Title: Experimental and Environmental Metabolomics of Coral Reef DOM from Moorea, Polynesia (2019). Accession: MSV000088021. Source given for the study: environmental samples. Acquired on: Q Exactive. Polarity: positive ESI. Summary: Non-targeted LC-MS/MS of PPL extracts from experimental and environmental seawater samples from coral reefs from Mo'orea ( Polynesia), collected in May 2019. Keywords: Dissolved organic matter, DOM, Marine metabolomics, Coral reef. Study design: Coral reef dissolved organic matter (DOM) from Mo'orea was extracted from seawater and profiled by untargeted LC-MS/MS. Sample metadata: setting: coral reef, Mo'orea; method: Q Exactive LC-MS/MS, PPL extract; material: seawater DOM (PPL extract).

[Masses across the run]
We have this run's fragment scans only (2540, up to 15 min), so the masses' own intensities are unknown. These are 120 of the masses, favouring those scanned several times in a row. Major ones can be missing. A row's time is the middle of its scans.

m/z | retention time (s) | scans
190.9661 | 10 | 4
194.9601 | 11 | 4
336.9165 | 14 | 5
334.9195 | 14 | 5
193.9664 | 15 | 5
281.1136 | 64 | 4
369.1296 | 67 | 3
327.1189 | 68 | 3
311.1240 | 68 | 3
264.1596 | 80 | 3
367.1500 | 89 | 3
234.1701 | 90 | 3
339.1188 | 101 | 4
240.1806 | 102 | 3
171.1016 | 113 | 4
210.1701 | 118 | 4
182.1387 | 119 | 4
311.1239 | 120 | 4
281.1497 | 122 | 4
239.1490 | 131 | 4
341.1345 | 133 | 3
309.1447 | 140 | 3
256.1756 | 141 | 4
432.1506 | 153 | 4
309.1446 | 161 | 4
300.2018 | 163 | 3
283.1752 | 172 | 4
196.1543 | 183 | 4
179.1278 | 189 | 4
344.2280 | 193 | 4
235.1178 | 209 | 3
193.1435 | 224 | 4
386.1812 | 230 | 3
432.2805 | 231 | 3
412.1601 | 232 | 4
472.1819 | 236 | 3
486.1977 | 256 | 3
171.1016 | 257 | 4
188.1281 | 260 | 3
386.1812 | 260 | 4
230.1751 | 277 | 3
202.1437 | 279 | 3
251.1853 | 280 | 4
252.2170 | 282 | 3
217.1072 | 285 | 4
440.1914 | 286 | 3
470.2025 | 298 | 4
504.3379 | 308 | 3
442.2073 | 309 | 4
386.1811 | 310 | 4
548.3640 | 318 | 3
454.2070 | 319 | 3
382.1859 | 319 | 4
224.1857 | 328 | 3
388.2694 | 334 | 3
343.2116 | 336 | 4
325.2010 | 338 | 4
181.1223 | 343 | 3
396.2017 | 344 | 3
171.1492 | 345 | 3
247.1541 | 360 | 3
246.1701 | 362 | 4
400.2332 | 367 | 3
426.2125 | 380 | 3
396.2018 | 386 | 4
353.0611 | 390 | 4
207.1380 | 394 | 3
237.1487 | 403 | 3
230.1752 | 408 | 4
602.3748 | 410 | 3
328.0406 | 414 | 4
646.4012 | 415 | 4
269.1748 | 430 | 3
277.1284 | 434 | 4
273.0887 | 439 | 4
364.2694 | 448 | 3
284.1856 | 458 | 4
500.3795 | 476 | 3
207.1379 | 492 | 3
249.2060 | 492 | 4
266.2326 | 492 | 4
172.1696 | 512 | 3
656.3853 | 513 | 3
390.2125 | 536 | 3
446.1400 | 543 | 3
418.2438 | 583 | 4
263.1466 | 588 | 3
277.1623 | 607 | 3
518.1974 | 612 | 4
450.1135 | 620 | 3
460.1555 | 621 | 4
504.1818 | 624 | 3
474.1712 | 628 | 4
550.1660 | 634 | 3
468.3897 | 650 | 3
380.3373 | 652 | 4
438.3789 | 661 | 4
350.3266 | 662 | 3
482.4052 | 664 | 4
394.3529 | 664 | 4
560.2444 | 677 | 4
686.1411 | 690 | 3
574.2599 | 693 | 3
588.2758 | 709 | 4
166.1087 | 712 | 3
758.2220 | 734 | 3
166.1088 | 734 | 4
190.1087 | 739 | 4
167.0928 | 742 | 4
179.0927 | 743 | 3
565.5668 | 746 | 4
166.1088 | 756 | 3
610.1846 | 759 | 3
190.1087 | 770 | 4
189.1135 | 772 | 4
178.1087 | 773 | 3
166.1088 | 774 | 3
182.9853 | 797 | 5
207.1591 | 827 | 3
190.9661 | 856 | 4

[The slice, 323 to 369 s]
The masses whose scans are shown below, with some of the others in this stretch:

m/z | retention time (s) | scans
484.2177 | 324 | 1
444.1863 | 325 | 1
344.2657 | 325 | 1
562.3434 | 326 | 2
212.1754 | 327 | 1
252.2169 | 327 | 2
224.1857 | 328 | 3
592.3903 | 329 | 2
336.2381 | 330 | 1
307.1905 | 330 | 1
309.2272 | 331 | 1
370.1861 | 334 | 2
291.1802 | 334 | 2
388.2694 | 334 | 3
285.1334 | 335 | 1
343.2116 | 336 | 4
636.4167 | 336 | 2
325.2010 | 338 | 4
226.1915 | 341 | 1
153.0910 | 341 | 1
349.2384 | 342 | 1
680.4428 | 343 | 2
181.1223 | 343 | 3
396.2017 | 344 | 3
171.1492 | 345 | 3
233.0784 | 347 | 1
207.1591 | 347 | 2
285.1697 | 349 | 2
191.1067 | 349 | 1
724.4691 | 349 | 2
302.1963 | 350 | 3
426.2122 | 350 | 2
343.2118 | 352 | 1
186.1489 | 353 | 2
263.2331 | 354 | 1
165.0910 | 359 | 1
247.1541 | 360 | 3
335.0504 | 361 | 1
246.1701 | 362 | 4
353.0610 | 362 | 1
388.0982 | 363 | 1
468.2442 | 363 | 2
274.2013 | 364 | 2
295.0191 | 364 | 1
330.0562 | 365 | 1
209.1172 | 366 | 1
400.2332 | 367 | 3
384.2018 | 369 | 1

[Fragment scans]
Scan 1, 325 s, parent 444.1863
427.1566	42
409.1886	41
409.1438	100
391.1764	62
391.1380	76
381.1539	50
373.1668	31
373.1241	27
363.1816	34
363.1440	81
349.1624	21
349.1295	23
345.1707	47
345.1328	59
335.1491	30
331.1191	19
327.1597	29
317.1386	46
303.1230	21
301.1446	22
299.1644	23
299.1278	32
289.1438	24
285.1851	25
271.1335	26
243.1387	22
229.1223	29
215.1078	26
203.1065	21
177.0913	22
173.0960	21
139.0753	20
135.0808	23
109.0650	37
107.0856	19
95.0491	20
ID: C20H30NO10+; most likely C20H26O10 as [M+NH4]+. No structure assigned. Estimated probability 0.95.
Peak assignments: m/z 391.1380 C20H23O8+; m/z 381.1539 C19H25O8+; m/z 363.1440 C19H23O7+; m/z 345.1328 C19H21O6+; m/z 335.1491 C18H23O6+; m/z 317.1386 C18H21O5+; m/z 303.1230 C17H19O5+; m/z 301.1446 C18H21O4+; m/z 299.1644 C19H23O3+; m/z 299.1278 C18H19O4+; m/z 289.1438 C17H21O4+; m/z 285.1851 C19H25O2+; m/z 271.1335 C17H19O3+; m/z 243.1387 C16H19O2+; m/z 229.1223 C15H17O2+; m/z 215.1078 C14H15O2+; m/z 203.1065 C13H15O2+; m/z 177.0913 C11H13O2+; m/z 173.0960 C12H13O+; m/z 139.0753 C8H11O2+; m/z 135.0808 C9H11O+; m/z 109.0650 C7H9O+; m/z 107.0856 C8H11+; m/z 95.0491 C6H7O+

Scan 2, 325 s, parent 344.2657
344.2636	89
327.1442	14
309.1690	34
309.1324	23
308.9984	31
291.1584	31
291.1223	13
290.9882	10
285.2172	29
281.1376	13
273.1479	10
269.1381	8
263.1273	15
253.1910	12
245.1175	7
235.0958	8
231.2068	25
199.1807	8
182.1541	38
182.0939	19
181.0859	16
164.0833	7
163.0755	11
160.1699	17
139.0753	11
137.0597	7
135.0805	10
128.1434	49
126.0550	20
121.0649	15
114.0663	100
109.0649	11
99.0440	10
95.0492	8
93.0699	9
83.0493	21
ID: Formula candidates: C16H34N5O3+, score 0.09. Small ions: 160.1699 C9H22NO+, 139.0753 C8H11O2+, 137.0597 C8H9O2+, 135.0805 C9H11O+, 128.1434 C8H18N+, 126.0550 C6H8NO2+, 121.0649 C8H9O+, 114.0663 C4H8N3O+, 109.0649 C7H9O+, 99.0440 C5H7O2+, 95.0492 C6H7O+, 93.0699 C7H9+, 83.0493 C5H7O+.

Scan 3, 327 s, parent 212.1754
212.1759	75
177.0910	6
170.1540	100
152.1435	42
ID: C11H22N3O+; most likely C11H21N3O as [M+H]+. No structure assigned. Estimated probability 0.82.
Peak assignments: m/z 212.1759 precursor; m/z 170.1540 C10H20NO+; m/z 152.1435 C10H18N+

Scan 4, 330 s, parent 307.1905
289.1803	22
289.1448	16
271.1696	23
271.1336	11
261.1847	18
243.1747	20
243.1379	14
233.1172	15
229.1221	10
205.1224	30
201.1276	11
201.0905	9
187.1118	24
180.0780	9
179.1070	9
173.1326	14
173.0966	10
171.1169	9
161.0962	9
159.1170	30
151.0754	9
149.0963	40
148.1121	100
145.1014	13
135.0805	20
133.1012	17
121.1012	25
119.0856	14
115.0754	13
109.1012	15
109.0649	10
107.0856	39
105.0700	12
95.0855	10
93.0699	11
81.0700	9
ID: Ion formula C18H27O4+; adduct and structure open. Estimated probability 1.00.
Peak assignments: m/z 289.1803 C18H25O3+; m/z 271.1696 C18H23O2+; m/z 261.1847 C17H25O2+; m/z 243.1747 C17H23O+; m/z 243.1379 C16H19O2+; m/z 233.1172 C14H17O3+; m/z 229.1221 C15H17O2+; m/z 205.1224 C13H17O2+; m/z 201.1276 C14H17O+; m/z 187.1118 C13H15O+; m/z 179.1070 C11H15O2+; m/z 173.1326 C13H17+; m/z 173.0966 C12H13O+; m/z 171.1169 C13H15+; m/z 161.0962 C11H13O+; m/z 159.1170 C12H15+; m/z 151.0754 C9H11O2+; m/z 149.0963 C10H13O+; m/z 145.1014 C11H13+; m/z 135.0805 C9H11O+; m/z 133.1012 C10H13+; m/z 121.1012 C9H13+; m/z 119.0856 C9H11+; m/z 115.0754 C6H11O2+; m/z 109.1012 C8H13+; m/z 109.0649 C7H9O+; m/z 107.0856 C8H11+; m/z 105.0700 C8H9+; m/z 95.0855 C7H11+; m/z 93.0699 C7H9+; m/z 81.0700 C6H9+

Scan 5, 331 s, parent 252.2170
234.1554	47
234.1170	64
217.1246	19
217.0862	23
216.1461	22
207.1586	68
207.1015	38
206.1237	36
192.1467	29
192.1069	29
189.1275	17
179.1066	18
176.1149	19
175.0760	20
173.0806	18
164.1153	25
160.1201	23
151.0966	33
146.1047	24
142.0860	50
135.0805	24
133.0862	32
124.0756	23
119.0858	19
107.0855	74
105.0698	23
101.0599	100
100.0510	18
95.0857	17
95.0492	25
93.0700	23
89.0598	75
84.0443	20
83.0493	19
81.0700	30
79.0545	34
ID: Ion formula probably C12H30NO4+.

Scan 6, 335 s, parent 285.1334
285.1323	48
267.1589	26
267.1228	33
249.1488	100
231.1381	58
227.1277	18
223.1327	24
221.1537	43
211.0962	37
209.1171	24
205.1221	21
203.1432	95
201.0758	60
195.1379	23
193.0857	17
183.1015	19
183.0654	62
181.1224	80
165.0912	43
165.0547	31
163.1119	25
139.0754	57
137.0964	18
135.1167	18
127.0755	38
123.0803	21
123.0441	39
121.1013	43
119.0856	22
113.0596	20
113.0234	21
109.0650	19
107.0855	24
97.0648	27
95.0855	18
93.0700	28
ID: Ion formula probably C14H21O6+. Estimated probability 0.75.
Peak assignments: m/z 285.1323 precursor; m/z 267.1228 C14H19O5+; m/z 227.1277 C12H19O4+; m/z 223.1327 C13H19O3+; m/z 211.0962 C11H15O4+; m/z 209.1171 C12H17O3+; m/z 205.1221 C13H17O2+; m/z 201.0758 C9H13O5+; m/z 195.1379 C12H19O2+; m/z 193.0857 C11H13O3+; m/z 183.1015 C10H15O3+; m/z 183.0654 C9H11O4+; m/z 181.1224 C11H17O2+; m/z 165.0912 C10H13O2+; m/z 165.0547 C9H9O3+; m/z 163.1119 C11H15O+; m/z 139.0754 C8H11O2+; m/z 137.0964 C9H13O+; m/z 135.1167 C10H15+; m/z 127.0755 C7H11O2+; m/z 123.0803 C8H11O+; m/z 123.0441 C7H7O2+; m/z 121.1013 C9H13+; m/z 119.0856 C9H11+; m/z 113.0596 C6H9O2+; m/z 113.0234 C5H5O3+; m/z 109.0650 C7H9O+; m/z 107.0855 C8H11+; m/z 97.0648 C6H9O+; m/z 95.0855 C7H11+; m/z 93.0700 C7H9+

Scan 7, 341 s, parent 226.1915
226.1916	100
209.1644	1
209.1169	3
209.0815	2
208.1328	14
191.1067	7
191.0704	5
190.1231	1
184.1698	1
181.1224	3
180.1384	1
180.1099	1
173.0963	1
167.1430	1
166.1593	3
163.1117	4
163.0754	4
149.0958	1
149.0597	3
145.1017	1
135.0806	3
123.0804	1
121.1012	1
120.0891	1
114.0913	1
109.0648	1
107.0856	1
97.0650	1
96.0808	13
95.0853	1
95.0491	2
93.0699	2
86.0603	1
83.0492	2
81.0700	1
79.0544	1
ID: Ion formula probably C12H24N3O+. The call may need more than this one scan.

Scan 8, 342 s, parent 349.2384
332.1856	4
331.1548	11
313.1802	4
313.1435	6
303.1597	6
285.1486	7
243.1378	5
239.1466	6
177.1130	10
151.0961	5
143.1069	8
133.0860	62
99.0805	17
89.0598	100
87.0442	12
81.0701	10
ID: Ion formula probably C21H33O4+. Estimated probability 0.72.
Peak assignments: m/z 151.0961 C6H15O4+; m/z 143.1069 C8H15O2+; m/z 99.0805 C6H11O+; m/z 87.0442 C4H7O2+; m/z 81.0701 C6H9+

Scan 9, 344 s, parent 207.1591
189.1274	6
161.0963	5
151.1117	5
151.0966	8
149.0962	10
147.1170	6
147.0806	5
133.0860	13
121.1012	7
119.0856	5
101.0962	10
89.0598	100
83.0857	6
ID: Likely Triethylene glycol monobutyl ether, CCCCOCCOCCOCCO or a close isomer (C10H22O4, [M+H]+). Estimated probability 0.73. Likely class: Organooxygen compounds.
Ranked candidates for C10H22O4 [M+H]+: Triethylene glycol monobutyl ether, CCCCOCCOCCOCCO, p=0.18; none of these, p=0.82
Peak assignments: m/z 151.0966 C6H15O4+; m/z 133.0860 C6H13O3+; m/z 121.1012 C9H13+; m/z 119.0856 C9H11+; m/z 101.0962 C6H13O+; m/z 89.0598 C4H9O2+; m/z 83.0857 C6H11+

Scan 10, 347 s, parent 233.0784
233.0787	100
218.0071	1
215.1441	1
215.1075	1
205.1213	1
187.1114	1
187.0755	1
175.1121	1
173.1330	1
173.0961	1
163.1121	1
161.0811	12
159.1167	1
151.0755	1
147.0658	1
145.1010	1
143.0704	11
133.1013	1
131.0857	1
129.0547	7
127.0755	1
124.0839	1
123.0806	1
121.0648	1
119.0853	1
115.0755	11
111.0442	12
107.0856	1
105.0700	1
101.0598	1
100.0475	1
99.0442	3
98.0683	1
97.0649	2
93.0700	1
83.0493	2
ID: Ion formula probably C11H14NaO4+. Estimated probability 0.54.
Peak assignments: m/z 233.0787 precursor; m/z 161.0811 C7H13O4+; m/z 151.0755 C9H11O2+; m/z 147.0658 C6H11O4+; m/z 143.0704 C7H11O3+; m/z 131.0857 C10H11+; m/z 129.0547 C6H9O3+; m/z 127.0755 C7H11O2+; m/z 123.0806 C8H11O+; m/z 121.0648 C8H9O+; m/z 119.0853 C9H11+; m/z 115.0755 C6H11O2+; m/z 111.0442 C6H7O2+; m/z 107.0856 C8H11+; m/z 105.0700 C8H9+; m/z 101.0598 C5H9O2+; m/z 99.0442 C5H7O2+; m/z 97.0649 C6H9O+; m/z 93.0700 C7H9+; m/z 83.0493 C5H7O+

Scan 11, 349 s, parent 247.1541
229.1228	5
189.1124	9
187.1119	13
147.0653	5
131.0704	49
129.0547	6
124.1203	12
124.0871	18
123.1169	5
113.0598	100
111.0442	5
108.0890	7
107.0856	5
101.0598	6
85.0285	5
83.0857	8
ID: C12H23O5+; most likely C12H22O5 as [M+H]+. No structure assigned. Estimated probability 0.90.
Peak assignments: m/z 189.1124 C9H17O4+; m/z 147.0653 C6H11O4+; m/z 131.0704 C6H11O3+; m/z 129.0547 C6H9O3+; m/z 123.1169 C9H15+; m/z 113.0598 C6H9O2+; m/z 111.0442 C6H7O2+; m/z 107.0856 C8H11+; m/z 101.0598 C5H9O2+; m/z 85.0285 C4H5O2+; m/z 83.0857 C6H11+

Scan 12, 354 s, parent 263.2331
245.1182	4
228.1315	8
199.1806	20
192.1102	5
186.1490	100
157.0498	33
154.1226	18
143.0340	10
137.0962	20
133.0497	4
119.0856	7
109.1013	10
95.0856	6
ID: Unknown.

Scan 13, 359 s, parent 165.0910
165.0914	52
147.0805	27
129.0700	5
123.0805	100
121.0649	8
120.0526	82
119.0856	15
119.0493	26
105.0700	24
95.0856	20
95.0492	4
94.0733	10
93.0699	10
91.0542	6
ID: C10H13O2+; most likely C10H12O2 as [M+H]+. No structure assigned. Estimated probability 0.86.
Peak assignments: m/z 165.0914 precursor; m/z 147.0805 C10H11O+; m/z 129.0700 C10H9+; m/z 123.0805 C8H11O+; m/z 121.0649 C8H9O+; m/z 119.0856 C9H11+; m/z 119.0493 C8H7O+; m/z 105.0700 C8H9+; m/z 95.0856 C7H11+; m/z 95.0492 C6H7O+; m/z 93.0699 C7H9+; m/z 91.0542 C7H7+

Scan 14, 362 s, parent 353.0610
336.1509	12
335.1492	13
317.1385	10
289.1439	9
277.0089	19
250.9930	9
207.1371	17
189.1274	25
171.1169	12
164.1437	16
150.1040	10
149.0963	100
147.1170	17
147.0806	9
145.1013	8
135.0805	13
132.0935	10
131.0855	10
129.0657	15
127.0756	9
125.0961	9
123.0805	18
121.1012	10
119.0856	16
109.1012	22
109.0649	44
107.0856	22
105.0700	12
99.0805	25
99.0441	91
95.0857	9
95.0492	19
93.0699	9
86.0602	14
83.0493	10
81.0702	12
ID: Formula candidates: C14H18BrN4O2+, score 0.29; C14H13N2O9+, score 0.10. Small ions: 149.0963 C10H13O+, 147.1170 C11H15+, 145.1013 C11H13+, 135.0805 C9H11O+, 131.0855 C10H11+, 129.0657 C5H9N2O2+, 127.0756 C7H11O2+, 125.0961 C8H13O+, 123.0805 C8H11O+, 121.1012 C9H13+, 119.0856 C9H11+, 109.1012 C8H13+, 109.0649 C7H9O+, 107.0856 C8H11+, 105.0700 C8H9+, 99.0805 C6H11O+, 99.0441 C5H7O2+, 95.0857 C7H11+, 95.0492 C6H7O+, 93.0699 C7H9+, 86.0602 C4H8NO+, 83.0493 C5H7O+, 81.0702 C6H9+.

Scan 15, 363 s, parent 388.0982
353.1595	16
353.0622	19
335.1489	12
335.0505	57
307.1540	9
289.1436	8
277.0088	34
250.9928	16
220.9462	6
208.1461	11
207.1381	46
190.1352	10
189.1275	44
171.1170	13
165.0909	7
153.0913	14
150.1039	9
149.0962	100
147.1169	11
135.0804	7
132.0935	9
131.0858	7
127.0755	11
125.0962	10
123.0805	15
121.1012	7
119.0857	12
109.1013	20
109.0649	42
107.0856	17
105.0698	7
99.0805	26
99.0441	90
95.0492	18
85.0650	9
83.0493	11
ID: Formula candidates: C14H18N3O10+, score 0.10. Mass differences fit H2O + NH3 to 353.0622. Small ions: 171.1170 C13H15+, 153.0913 C9H13O2+, 149.0962 C10H13O+, 147.1169 C11H15+, 135.0804 C9H11O+, 131.0858 C10H11+, 127.0755 C7H11O2+, 125.0962 C8H13O+, 123.0805 C8H11O+, 121.1012 C9H13+, 119.0857 C9H11+, 109.1013 C8H13+, 109.0649 C7H9O+, 107.0856 C8H11+, 105.0698 C8H9+, 99.0805 C6H11O+, 99.0441 C5H7O2+, 95.0492 C6H7O+, 85.0650 C5H9O+, 83.0493 C5H7O+.

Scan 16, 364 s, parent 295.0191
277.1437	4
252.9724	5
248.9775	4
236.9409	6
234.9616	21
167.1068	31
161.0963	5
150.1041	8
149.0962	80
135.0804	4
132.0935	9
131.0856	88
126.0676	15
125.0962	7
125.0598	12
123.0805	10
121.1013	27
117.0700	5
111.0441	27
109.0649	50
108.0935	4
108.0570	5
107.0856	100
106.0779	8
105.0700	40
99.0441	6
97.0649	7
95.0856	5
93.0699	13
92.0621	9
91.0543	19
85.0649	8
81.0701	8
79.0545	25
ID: Small ions: 93.0699 C7H9+, 91.0543 C7H7+, 85.0649 C5H9O+, 81.0701 C6H9+, 79.0545 C6H7+.

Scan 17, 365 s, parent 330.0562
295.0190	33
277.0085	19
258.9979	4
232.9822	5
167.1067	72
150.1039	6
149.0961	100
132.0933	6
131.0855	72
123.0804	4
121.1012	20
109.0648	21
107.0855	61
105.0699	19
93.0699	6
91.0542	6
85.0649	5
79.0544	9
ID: Formula candidates: C14H17ClNO4S+, score 0.40. Mass differences fit H2O + NH3 to 295.0190. Small ions: 121.1012 C9H13+, 109.0648 C7H9O+, 107.0855 C8H11+, 105.0699 C8H9+, 93.0699 C7H9+, 91.0542 C7H7+, 85.0649 C5H9O+, 79.0544 C6H7+.

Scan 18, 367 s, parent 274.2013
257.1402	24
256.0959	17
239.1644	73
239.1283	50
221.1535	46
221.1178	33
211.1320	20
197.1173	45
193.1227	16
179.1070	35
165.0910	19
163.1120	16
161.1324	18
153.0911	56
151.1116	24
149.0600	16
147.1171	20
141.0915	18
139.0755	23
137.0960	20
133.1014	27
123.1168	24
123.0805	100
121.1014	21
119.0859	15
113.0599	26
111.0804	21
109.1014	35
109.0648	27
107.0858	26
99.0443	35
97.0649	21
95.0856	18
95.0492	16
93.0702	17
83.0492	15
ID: C14H28NO4+; most likely C14H24O4 as [M+NH4]+. No structure assigned. Estimated probability 0.85.
Peak assignments: m/z 239.1644 C14H23O3+; m/z 221.1535 C14H21O2+; m/z 197.1173 C11H17O3+; m/z 193.1227 C12H17O2+; m/z 179.1070 C11H15O2+; m/z 163.1120 C11H15O+; m/z 161.1324 C12H17+; m/z 149.0600 C9H9O2+; m/z 147.1171 C11H15+; m/z 141.0915 C8H13O2+; m/z 139.0755 C8H11O2+; m/z 137.0960 C9H13O+; m/z 133.1014 C10H13+; m/z 123.1168 C9H15+; m/z 123.0805 C8H11O+; m/z 121.1014 C9H13+; m/z 119.0859 C9H11+; m/z 113.0599 C6H9O2+; m/z 111.0804 C7H11O+; m/z 109.1014 C8H13+; m/z 109.0648 C7H9O+; m/z 107.0858 C8H11+; m/z 99.0443 C5H7O2+; m/z 97.0649 C6H9O+; m/z 95.0856 C7H11+; m/z 95.0492 C6H7O+; m/z 93.0702 C7H9+; m/z 83.0492 C5H7O+

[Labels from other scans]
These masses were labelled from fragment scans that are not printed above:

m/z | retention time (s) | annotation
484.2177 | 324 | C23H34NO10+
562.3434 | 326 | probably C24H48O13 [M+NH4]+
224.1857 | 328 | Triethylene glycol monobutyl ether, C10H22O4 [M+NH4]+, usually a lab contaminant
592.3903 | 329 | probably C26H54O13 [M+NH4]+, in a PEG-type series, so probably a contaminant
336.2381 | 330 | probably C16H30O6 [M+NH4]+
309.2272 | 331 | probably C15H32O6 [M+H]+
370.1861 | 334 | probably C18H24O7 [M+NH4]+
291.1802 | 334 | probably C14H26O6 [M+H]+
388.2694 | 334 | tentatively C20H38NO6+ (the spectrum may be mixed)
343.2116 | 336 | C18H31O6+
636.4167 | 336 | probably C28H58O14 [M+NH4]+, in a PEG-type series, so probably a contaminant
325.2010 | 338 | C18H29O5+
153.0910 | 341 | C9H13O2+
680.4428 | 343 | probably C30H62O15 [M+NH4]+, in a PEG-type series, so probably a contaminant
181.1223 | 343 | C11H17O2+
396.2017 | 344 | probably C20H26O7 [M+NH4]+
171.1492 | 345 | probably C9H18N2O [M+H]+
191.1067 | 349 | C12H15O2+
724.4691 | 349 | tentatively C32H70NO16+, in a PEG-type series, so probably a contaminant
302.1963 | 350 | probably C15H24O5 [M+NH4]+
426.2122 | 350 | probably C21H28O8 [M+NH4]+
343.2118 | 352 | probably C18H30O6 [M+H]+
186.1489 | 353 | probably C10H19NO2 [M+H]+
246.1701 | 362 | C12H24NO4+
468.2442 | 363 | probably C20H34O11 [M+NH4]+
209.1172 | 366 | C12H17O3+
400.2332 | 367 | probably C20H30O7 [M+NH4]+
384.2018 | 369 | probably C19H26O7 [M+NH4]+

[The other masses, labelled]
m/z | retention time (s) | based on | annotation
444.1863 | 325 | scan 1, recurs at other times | probably C20H26O10 [M+NH4]+ (perhaps background, or a peak's tail)
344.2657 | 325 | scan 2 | unassigned
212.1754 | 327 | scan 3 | probably C11H21N3O [M+H]+
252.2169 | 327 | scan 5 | tentatively C12H30NO4+
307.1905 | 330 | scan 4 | C18H27O4+
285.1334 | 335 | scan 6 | tentatively C14H21O6+
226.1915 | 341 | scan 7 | tentatively C12H24N3O+
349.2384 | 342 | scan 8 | tentatively C21H33O4+
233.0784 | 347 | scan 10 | tentatively C11H14NaO4+
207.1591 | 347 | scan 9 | likely Triethylene glycol monobutyl ether or an isomer, C10H22O4 [M+H]+, usually a lab contaminant
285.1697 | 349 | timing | probably [M+H]+ of the molecule that gives 302.1963 (C15H24O5)
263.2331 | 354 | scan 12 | unassigned
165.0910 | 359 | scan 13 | probably C10H12O2 [M+H]+
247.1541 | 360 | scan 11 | probably C12H22O5 [M+H]+
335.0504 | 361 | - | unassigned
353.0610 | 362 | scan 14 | unassigned
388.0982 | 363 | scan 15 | unassigned
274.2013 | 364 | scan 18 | probably C14H24O4 [M+NH4]+
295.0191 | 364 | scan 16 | unassigned
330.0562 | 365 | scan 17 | unassigned

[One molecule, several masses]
- At 350 s, 2 masses probably come from one molecule, C15H24O5: 302.1963 [M+NH4]+ and 285.1697 [M+H]+.